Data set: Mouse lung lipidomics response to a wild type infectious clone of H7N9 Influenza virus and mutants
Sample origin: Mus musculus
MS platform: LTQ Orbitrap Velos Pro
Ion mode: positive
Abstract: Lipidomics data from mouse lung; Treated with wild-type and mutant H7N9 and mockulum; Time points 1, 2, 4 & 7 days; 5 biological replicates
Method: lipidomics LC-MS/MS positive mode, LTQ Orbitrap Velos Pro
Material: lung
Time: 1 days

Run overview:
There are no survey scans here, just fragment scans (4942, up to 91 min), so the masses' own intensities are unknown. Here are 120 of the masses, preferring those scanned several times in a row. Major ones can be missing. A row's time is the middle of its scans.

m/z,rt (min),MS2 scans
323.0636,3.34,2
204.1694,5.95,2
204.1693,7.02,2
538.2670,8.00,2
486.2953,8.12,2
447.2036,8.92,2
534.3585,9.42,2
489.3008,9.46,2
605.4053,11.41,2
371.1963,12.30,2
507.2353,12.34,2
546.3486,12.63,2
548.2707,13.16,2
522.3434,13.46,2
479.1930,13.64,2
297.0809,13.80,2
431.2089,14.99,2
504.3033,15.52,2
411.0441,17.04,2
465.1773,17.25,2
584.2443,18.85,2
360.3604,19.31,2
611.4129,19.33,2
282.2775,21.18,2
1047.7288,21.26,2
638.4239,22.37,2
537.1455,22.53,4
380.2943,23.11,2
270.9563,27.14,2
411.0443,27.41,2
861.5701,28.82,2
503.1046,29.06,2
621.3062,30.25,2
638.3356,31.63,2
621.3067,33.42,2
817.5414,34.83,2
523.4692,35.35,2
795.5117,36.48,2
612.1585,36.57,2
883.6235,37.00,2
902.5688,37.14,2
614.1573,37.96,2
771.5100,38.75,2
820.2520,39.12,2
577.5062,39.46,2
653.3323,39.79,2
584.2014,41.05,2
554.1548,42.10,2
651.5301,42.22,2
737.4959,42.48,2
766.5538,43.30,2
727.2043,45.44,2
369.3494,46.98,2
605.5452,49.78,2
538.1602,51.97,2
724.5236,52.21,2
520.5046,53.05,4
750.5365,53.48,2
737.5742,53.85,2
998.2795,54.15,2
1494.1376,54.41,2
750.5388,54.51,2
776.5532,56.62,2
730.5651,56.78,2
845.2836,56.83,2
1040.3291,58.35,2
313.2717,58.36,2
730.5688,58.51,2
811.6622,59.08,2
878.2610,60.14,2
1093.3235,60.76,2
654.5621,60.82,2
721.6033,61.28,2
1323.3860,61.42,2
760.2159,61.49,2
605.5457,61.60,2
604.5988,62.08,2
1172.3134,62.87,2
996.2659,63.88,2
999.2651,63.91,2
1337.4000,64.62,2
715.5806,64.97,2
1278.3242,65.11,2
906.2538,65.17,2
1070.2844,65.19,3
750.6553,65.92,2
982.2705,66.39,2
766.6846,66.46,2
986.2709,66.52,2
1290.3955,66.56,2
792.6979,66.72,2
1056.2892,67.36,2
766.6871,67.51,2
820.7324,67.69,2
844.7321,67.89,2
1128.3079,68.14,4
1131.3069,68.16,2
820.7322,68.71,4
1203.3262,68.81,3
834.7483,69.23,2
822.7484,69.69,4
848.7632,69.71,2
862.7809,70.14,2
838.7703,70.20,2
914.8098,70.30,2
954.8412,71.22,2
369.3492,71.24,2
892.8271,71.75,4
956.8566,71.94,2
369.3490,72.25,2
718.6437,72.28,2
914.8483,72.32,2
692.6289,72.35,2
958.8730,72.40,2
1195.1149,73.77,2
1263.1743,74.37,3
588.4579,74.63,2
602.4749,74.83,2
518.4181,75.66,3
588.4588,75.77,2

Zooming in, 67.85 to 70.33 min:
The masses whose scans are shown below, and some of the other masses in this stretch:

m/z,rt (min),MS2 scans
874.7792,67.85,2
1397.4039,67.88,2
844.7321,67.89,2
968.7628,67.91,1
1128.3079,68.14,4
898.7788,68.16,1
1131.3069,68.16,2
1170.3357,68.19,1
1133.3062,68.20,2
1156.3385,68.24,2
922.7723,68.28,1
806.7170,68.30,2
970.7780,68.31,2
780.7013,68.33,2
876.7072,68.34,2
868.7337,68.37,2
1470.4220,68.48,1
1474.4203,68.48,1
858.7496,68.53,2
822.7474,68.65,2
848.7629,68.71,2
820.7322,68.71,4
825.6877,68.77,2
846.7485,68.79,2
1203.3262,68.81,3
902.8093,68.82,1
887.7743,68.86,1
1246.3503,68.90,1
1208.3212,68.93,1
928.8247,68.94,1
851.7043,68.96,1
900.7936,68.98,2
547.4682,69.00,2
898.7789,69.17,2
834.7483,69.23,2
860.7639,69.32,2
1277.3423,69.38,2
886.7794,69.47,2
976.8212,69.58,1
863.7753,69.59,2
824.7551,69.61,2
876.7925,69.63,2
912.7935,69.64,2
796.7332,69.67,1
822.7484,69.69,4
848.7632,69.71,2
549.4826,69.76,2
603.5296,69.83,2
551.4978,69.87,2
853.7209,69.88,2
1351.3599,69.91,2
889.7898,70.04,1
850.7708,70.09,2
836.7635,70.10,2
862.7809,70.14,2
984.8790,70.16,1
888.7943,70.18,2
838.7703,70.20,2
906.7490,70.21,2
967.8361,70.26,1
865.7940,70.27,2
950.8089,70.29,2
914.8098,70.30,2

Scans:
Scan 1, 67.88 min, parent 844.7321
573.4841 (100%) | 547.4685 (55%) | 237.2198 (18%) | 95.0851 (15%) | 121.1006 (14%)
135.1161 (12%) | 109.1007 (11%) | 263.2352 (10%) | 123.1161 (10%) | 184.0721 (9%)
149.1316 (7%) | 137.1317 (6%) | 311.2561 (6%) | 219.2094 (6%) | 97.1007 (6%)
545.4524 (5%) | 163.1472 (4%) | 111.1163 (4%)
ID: triacylglycerol; TG 50:4; C53H94O6; [M+NH4]+.
Peak formulas, by exact mass:
95.0851 = C7H11+
97.1007 = C7H13+
109.1007 = C8H13+
111.1163 = C8H15+
121.1006 = C9H13+
123.1161 = C9H15+
135.1161 = C10H15+
137.1317 = C10H17+
149.1316 = C11H17+
163.1472 = C12H19+
219.2094 = C16H27+
237.2198 = C16H29O+
263.2352 = C18H31O+
311.2561 = C19H35O3+
545.4524 = C35H61O4+
547.4685 = C35H63O4+
573.4841 = C37H65O4+

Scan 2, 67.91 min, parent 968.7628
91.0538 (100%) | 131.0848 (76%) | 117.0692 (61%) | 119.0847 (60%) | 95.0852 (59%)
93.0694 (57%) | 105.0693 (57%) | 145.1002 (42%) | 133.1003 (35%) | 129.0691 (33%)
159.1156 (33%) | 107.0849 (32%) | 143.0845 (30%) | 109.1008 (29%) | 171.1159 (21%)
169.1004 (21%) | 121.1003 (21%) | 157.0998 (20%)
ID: Likely formula C63H98O6 ([M+NH4]+, ion C63H102NO6+). Class: Glycerolipids.
Peak formulas, by exact mass:
91.0538 = C7H7+
93.0694 = C7H9+
95.0852 = C7H11+
105.0693 = C8H9+
107.0849 = C8H11+
109.1008 = C8H13+
117.0692 = C9H9+
119.0847 = C9H11+
121.1003 = C9H13+
129.0691 = C10H9+
131.0848 = C10H11+
133.1003 = C10H13+
143.0845 = C11H11+
145.1002 = C11H13+
157.0998 = C12H13+
159.1156 = C12H15+
169.1004 = C13H13+
171.1159 = C13H15+

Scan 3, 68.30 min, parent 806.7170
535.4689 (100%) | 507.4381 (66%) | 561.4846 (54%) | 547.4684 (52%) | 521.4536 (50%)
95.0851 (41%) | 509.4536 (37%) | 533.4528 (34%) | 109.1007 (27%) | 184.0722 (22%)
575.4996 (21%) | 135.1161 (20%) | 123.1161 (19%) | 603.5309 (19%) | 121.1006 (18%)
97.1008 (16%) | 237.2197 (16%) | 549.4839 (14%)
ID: triacylglycerol; TG 47:2; C50H92O6; [M+NH4]+.
Peak formulas, by exact mass:
95.0851 = C7H11+
97.1008 = C7H13+
109.1007 = C8H13+
121.1006 = C9H13+
123.1161 = C9H15+
135.1161 = C10H15+
237.2197 = C16H29O+
507.4381 = C32H59O4+
509.4536 = C32H61O4+
521.4536 = C33H61O4+
533.4528 = C34H61O4+
535.4689 = C34H63O4+
547.4684 = C35H63O4+
549.4839 = C35H65O4+
561.4846 = C36H65O4+
575.4996 = C37H67O4+
603.5309 = C39H71O4+

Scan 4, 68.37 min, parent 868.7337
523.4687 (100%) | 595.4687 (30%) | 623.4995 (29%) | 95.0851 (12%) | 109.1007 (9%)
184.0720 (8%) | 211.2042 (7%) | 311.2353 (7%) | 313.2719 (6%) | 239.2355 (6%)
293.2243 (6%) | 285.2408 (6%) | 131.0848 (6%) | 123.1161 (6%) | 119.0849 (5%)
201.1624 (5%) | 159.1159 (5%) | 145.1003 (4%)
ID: [M+NH4]+ of TG 52:6, C55H94O6 (rule-based lipid annotation). Sum composition; the individual chains are not resolved.
Peak formulas, by exact mass:
95.0851 = C7H11+
109.1007 = C8H13+
119.0849 = C9H11+
123.1161 = C9H15+
131.0848 = C10H11+
145.1003 = C11H13+
159.1159 = C12H15+
201.1624 = C15H21+
211.2042 = C14H27O+
239.2355 = C16H31O+
285.2408 = C17H33O3+
293.2243 = C22H29+
311.2353 = C22H31O+
313.2719 = C19H37O3+
523.4687 = C33H63O4+
595.4687 = C39H63O4+
623.4995 = C41H67O4+

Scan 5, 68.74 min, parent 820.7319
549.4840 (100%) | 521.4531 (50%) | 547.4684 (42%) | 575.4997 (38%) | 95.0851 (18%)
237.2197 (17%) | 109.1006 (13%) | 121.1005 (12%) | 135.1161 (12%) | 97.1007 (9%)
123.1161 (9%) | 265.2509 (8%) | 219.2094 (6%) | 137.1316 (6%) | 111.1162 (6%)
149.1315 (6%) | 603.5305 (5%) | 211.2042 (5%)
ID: Lipid: TG 48:2 (C51H94O6, [M+NH4]+).
Peak formulas, by exact mass:
95.0851 = C7H11+
97.1007 = C7H13+
109.1006 = C8H13+
111.1162 = C8H15+
121.1005 = C9H13+
123.1161 = C9H15+
135.1161 = C10H15+
137.1316 = C10H17+
149.1315 = C11H17+
211.2042 = C14H27O+
219.2094 = C16H27+
237.2197 = C16H29O+
265.2509 = C18H33O+
521.4531 = C33H61O4+
547.4684 = C35H63O4+
549.4840 = C35H65O4+
575.4997 = C37H67O4+
603.5305 = C39H71O4+

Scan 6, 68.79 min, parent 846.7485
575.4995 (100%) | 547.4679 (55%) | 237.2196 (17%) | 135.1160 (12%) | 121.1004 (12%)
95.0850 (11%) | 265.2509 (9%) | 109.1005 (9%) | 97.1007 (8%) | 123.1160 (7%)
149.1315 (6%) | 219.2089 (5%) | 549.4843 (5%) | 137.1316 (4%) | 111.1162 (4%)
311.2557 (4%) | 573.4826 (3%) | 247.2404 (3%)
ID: triacylglycerol; TG 50:3; C53H96O6; [M+NH4]+.
Peak formulas, by exact mass:
95.0850 = C7H11+
97.1007 = C7H13+
109.1005 = C8H13+
111.1162 = C8H15+
121.1004 = C9H13+
123.1160 = C9H15+
135.1160 = C10H15+
137.1316 = C10H17+
149.1315 = C11H17+
219.2089 = C16H27+
237.2196 = C16H29O+
265.2509 = C18H33O+
311.2557 = C19H35O3+
547.4679 = C35H63O4+
549.4843 = C35H65O4+
575.4995 = C37H67O4+

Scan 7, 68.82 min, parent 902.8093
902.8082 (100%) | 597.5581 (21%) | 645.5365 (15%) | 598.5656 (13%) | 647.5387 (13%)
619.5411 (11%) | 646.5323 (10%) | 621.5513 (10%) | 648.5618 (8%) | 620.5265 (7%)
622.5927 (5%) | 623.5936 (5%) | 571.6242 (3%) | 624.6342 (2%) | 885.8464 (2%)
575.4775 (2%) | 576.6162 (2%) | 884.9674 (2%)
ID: Likely formula C57H104O6 ([M+NH4]+, ion C57H108NO6+).

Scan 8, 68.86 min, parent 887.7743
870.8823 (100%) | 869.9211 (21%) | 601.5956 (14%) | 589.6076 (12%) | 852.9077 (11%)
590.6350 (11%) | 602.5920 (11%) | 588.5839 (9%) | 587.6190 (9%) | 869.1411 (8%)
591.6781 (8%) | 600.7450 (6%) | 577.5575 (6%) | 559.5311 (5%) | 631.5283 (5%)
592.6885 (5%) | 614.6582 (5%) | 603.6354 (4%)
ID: Best ion formula, uncertain: C55H103N2O6+. Another ion of the same compound would help confirm this. Much of the strong signal is not assigned to this ion.

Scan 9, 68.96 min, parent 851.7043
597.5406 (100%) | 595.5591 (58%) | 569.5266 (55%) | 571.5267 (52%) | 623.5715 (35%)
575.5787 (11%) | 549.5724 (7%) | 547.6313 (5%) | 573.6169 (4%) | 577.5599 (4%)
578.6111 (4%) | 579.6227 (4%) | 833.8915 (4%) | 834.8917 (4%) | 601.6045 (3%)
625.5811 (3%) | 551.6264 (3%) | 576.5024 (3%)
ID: Best ion formula, uncertain: C55H95O6+. Another ion of the same compound would help confirm this.
Peak formulas, by exact mass:
569.5266 = C39H69O2+
571.5267 = C35H71O5+
597.5406 = C37H73O5+
623.5715 = C43H75O2+

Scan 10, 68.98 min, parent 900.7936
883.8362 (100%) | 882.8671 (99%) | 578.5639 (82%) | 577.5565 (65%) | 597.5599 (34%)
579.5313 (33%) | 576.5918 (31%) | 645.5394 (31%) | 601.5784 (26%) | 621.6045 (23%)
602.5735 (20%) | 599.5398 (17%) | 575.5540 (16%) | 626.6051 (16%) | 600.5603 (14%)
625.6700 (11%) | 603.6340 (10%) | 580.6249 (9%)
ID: Best ion formula, uncertain: C57H106NO6+.

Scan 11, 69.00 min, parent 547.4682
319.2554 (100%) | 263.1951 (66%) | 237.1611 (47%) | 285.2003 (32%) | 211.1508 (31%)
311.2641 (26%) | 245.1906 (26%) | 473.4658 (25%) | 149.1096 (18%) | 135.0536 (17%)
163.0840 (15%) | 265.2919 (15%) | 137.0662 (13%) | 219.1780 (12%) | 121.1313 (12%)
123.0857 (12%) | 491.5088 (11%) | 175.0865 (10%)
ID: The ion is C35H63O4+. This scan alone may not settle the call. Much of the strong signal is not assigned to this ion.

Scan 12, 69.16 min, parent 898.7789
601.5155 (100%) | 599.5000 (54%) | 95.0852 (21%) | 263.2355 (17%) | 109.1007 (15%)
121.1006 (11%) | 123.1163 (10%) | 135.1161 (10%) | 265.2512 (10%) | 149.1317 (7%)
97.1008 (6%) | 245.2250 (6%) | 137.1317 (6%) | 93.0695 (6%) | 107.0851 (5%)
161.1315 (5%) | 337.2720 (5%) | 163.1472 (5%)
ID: Lipid: TG 54:5 (C57H100O6, [M+NH4]+).
Peak formulas, by exact mass:
93.0695 = C7H9+
95.0852 = C7H11+
97.1008 = C7H13+
107.0851 = C8H11+
109.1007 = C8H13+
121.1006 = C9H13+
123.1163 = C9H15+
135.1161 = C10H15+
137.1317 = C10H17+
149.1317 = C11H17+
161.1315 = C12H17+
163.1472 = C12H19+
245.2250 = C18H29+
263.2355 = C18H31O+
265.2512 = C18H33O+
337.2720 = C21H37O3+
599.5000 = C39H67O4+
601.5155 = C39H69O4+

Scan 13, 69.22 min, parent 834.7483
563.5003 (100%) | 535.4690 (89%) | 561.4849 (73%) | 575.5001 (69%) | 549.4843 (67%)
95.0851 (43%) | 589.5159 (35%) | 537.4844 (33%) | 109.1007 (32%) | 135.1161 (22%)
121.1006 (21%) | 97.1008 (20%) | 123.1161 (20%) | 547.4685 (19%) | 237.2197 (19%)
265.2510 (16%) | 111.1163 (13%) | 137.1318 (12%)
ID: triacylglycerol; TG 49:2; C52H96O6; [M+NH4]+.
Peak formulas, by exact mass:
95.0851 = C7H11+
97.1008 = C7H13+
109.1007 = C8H13+
111.1163 = C8H15+
121.1006 = C9H13+
123.1161 = C9H15+
135.1161 = C10H15+
137.1318 = C10H17+
237.2197 = C16H29O+
265.2510 = C18H33O+
535.4690 = C34H63O4+
537.4844 = C34H65O4+
547.4685 = C35H63O4+
549.4843 = C35H65O4+
561.4849 = C36H65O4+
563.5003 = C36H67O4+
575.5001 = C37H67O4+
589.5159 = C38H69O4+

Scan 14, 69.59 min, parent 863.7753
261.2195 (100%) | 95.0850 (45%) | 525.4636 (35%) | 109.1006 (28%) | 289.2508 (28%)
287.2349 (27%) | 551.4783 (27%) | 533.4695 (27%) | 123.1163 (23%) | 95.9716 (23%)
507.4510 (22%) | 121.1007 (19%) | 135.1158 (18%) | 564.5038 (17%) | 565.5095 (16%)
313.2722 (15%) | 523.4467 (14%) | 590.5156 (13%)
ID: The ion is C53H103N2O6+. Another ion of the same compound would help confirm this.
Peak formulas, by exact mass:
95.0850 = C7H11+
109.1006 = C8H13+
121.1007 = C9H13+
123.1163 = C9H15+
135.1158 = C10H15+
261.2195 = C18H29O+
287.2349 = C20H31O+
289.2508 = C20H33O+
313.2722 = C19H37O3+
507.4510 = C31H59N2O3+
523.4467 = C31H59N2O4+

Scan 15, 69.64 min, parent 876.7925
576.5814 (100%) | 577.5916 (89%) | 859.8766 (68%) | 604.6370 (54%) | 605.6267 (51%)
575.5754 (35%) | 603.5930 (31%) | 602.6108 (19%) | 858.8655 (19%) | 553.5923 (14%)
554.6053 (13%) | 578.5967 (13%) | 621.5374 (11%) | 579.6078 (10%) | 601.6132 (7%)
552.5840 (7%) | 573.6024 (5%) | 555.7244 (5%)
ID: Best ion formula, uncertain: C55H106NO6+. Class: Glycerolipids. This scan alone may not settle the call.
Peak formulas, by exact mass:
575.5754 = C39H75O2+
577.5916 = C39H77O2+
604.6370 = C41H82NO+

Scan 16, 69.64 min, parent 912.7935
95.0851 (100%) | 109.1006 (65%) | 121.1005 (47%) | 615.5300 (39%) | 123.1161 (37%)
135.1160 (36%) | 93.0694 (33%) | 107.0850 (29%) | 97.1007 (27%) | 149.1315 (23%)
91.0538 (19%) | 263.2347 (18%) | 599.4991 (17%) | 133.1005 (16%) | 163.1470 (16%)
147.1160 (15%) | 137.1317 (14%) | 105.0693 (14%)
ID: Lipid: TG 55:5 (C58H102O6, [M+NH4]+).
Peak formulas, by exact mass:
91.0538 = C7H7+
93.0694 = C7H9+
95.0851 = C7H11+
97.1007 = C7H13+
105.0693 = C8H9+
107.0850 = C8H11+
109.1006 = C8H13+
121.1005 = C9H13+
123.1161 = C9H15+
133.1005 = C10H13+
135.1160 = C10H15+
137.1317 = C10H17+
147.1160 = C11H15+
149.1315 = C11H17+
163.1470 = C12H19+
263.2347 = C18H31O+
599.4991 = C39H67O4+
615.5300 = C40H71O4+

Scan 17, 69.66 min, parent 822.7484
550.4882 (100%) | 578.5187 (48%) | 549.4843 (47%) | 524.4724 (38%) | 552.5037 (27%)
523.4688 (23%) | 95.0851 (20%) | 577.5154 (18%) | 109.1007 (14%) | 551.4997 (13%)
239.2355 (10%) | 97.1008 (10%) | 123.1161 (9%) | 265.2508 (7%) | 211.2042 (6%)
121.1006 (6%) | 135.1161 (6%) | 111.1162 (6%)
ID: Lipid: TG 48:1 (C51H96O6, [M+NH4]+).
Peak formulas, by exact mass:
95.0851 = C7H11+
97.1008 = C7H13+
109.1007 = C8H13+
111.1162 = C8H15+
121.1006 = C9H13+
123.1161 = C9H15+
135.1161 = C10H15+
211.2042 = C14H27O+
239.2355 = C16H31O+
265.2508 = C18H33O+
523.4688 = C33H63O4+
549.4843 = C35H65O4+
551.4997 = C35H67O4+
577.5154 = C37H69O4+

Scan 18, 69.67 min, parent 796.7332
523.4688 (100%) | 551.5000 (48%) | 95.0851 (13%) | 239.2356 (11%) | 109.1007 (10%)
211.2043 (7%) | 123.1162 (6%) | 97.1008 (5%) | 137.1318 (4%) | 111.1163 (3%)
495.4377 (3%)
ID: Lipid: TG 46:0 (C49H94O6, [M+NH4]+).
Peak formulas, by exact mass:
95.0851 = C7H11+
97.1008 = C7H13+
109.1007 = C8H13+
123.1162 = C9H15+
211.2043 = C14H27O+
239.2356 = C16H31O+
523.4688 = C33H63O4+
551.5000 = C35H67O4+

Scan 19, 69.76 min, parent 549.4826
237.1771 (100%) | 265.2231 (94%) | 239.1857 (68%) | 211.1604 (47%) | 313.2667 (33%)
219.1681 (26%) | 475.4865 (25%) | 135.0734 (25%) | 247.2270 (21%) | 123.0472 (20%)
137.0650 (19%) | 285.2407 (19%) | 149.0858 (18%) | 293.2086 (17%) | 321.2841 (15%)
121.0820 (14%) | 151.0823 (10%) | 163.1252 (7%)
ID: The ion is C35H65O4+. This scan alone may not settle the call. Much of the strong signal is not assigned to this ion.

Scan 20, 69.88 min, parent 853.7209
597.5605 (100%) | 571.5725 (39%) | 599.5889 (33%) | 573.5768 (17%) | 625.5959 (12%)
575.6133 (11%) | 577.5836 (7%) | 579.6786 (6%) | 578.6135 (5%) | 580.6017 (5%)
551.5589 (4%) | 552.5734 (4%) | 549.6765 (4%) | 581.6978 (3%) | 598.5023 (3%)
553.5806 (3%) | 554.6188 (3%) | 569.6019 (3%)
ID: The ion is C53H98NaO6+. This scan alone may not settle the call.

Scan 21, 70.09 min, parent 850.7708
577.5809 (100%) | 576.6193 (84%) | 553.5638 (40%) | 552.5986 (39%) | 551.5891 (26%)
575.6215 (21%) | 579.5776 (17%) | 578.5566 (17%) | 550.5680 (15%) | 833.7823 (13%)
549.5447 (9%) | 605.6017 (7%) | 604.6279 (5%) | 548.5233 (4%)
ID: Best ion formula, uncertain: C53H102NO6+. The selected precursor is its M+2 isotope peak.

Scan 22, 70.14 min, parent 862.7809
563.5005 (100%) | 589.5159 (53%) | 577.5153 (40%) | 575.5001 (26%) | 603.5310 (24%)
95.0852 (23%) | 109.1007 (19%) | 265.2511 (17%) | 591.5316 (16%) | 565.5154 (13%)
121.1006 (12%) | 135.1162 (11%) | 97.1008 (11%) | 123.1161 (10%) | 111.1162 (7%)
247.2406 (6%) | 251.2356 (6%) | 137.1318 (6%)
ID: Level 3: TG 51:2 | C54H100O6 | [M+NH4]+.
Peak formulas, by exact mass:
95.0852 = C7H11+
97.1008 = C7H13+
109.1007 = C8H13+
111.1162 = C8H15+
121.1006 = C9H13+
123.1161 = C9H15+
135.1162 = C10H15+
137.1318 = C10H17+
247.2406 = C18H31+
251.2356 = C17H31O+
265.2511 = C18H33O+
563.5005 = C36H67O4+
565.5154 = C36H69O4+
575.5001 = C37H67O4+
577.5153 = C37H69O4+
589.5159 = C38H69O4+
591.5316 = C38H71O4+
603.5310 = C39H71O4+

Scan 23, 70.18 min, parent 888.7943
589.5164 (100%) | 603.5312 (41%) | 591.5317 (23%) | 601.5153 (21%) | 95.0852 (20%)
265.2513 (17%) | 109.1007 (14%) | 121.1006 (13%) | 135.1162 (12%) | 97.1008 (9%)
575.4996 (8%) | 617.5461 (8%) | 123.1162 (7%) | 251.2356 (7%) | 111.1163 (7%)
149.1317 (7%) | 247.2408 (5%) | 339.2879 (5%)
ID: Level 3: TG 53:3 | C56H102O6 | [M+NH4]+.
Peak formulas, by exact mass:
95.0852 = C7H11+
97.1008 = C7H13+
109.1007 = C8H13+
111.1163 = C8H15+
121.1006 = C9H13+
123.1162 = C9H15+
135.1162 = C10H15+
149.1317 = C11H17+
247.2408 = C18H31+
251.2356 = C17H31O+
265.2513 = C18H33O+
339.2879 = C21H39O3+
575.4996 = C37H67O4+
589.5164 = C38H69O4+
591.5317 = C38H71O4+
601.5153 = C39H69O4+
603.5312 = C39H71O4+
617.5461 = C40H73O4+

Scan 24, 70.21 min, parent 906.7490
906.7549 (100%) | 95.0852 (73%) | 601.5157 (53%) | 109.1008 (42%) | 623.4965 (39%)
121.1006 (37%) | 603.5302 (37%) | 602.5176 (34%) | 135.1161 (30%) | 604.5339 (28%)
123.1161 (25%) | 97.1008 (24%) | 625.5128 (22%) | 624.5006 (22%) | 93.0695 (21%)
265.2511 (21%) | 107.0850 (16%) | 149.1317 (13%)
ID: Best ion formula, uncertain: C58H100NO6+. This scan alone may not settle the call.
Peak formulas, by exact mass:
93.0695 = C7H9+
95.0852 = C7H11+
97.1008 = C7H13+
107.0850 = C8H11+
109.1008 = C8H13+
121.1006 = C9H13+
123.1161 = C9H15+
135.1161 = C10H15+
149.1317 = C11H17+
265.2511 = C18H33O+
601.5157 = C39H69O4+
603.5302 = C39H71O4+
906.7549 = C58H100NO6+ (precursor)

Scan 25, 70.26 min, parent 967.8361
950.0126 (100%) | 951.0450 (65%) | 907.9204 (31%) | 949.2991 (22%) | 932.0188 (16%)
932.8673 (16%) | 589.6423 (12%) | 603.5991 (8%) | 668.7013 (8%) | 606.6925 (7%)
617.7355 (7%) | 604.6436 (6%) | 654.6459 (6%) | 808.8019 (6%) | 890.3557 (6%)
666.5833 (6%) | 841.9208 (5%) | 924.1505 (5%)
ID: Best ion formula, uncertain: C61H111N2O6+. Another ion of the same compound would help confirm this. Much of the strong signal is not assigned to this ion.

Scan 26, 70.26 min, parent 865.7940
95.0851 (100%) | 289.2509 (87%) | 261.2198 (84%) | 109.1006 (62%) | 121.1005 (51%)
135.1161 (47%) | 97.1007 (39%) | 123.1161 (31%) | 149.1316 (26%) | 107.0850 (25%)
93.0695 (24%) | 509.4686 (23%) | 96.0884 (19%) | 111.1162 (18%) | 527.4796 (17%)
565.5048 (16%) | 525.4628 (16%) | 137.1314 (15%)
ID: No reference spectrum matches. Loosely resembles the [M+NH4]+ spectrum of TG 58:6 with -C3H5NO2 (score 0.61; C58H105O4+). No confident formula. Low-mass fragments fit 149.1316 C11H17+, 137.1314 C10H17+, 135.1161 C10H15+, 123.1161 C9H15+, 121.1005 C9H13+, 111.1162 C8H15+, 109.1006 C8H13+, 107.0850 C8H11+, 97.1007 C7H13+, 95.0851 C7H11+, 93.0695 C7H9+.

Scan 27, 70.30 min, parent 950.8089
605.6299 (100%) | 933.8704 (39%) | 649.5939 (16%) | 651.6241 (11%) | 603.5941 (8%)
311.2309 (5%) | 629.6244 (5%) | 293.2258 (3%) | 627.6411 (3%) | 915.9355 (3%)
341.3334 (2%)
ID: Best ion formula, uncertain: C61H108NO6+.

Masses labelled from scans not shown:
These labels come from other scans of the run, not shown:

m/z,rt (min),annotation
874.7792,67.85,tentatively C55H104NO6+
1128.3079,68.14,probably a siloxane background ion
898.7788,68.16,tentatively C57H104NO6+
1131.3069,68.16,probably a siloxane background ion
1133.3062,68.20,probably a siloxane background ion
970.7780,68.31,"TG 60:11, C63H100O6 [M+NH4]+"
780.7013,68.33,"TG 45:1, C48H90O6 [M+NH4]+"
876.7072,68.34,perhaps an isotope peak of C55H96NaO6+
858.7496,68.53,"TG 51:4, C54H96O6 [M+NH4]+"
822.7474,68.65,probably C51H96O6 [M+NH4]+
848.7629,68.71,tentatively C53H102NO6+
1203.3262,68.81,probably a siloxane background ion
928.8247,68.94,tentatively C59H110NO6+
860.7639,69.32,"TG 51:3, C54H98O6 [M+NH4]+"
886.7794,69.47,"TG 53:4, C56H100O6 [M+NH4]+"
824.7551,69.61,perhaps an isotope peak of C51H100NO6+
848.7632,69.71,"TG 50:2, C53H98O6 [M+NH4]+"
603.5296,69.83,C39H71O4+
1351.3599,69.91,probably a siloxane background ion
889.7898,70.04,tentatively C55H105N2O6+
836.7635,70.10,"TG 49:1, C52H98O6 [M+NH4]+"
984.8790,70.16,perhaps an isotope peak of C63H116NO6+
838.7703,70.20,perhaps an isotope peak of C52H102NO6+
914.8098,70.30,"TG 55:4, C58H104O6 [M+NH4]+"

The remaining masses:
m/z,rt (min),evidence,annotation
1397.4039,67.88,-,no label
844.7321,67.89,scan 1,"TG 50:4, C53H94O6 [M+NH4]+"
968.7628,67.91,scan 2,probably C63H98O6 [M+NH4]+
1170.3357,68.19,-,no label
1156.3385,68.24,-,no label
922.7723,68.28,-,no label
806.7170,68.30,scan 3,"TG 47:2, C50H92O6 [M+NH4]+"
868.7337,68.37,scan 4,"TG 52:6, C55H94O6 [M+NH4]+"
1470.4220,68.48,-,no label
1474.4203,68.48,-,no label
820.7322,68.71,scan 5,"TG 48:2, C51H94O6 [M+NH4]+"
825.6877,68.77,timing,probably [M+Na]+ of the molecule that gives 820.7322 (TG 48:2)
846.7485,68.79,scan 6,"TG 50:3, C53H96O6 [M+NH4]+"
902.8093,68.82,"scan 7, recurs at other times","probably C57H104O6 [M+NH4]+ (perhaps background, or a peak's tail)"
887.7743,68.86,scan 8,tentatively C55H103N2O6+ (the spectrum may be mixed)
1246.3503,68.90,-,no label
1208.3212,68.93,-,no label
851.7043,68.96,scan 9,tentatively C55H95O6+
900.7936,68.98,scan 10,tentatively C57H106NO6+
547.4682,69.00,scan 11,probably C35H63O4+ (the spectrum may be mixed)
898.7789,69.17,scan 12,"TG 54:5, C57H100O6 [M+NH4]+"
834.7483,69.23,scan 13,"TG 49:2, C52H96O6 [M+NH4]+"
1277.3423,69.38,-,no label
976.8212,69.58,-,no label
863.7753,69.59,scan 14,probably C53H103N2O6+
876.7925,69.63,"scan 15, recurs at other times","tentatively C55H106NO6+ (perhaps background, or a peak's tail)"
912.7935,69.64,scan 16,"TG 55:5, C58H102O6 [M+NH4]+"
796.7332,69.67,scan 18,"TG 46:0, C49H94O6 [M+NH4]+"
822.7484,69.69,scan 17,"TG 48:1, C51H96O6 [M+NH4]+"
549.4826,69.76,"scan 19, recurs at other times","probably C35H65O4+ (the spectrum may be mixed) (perhaps background, or a peak's tail)"
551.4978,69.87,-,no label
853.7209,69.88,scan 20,probably C53H98NaO6+
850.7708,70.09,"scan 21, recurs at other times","perhaps an isotope peak of C53H102NO6+ (perhaps background, or a peak's tail)"
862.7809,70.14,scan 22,"TG 51:2, C54H100O6 [M+NH4]+"
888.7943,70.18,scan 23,"TG 53:3, C56H102O6 [M+NH4]+"
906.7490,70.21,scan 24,tentatively C58H100NO6+
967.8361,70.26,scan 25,tentatively C61H111N2O6+ (the spectrum may be mixed)
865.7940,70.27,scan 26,no label
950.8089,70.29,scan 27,tentatively C61H108NO6+

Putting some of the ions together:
- At 68.71 min, 2 masses probably come from one molecule, TG 48:2 (C51H94O6): 820.7322 [M+NH4]+ and 825.6877 [M+Na]+.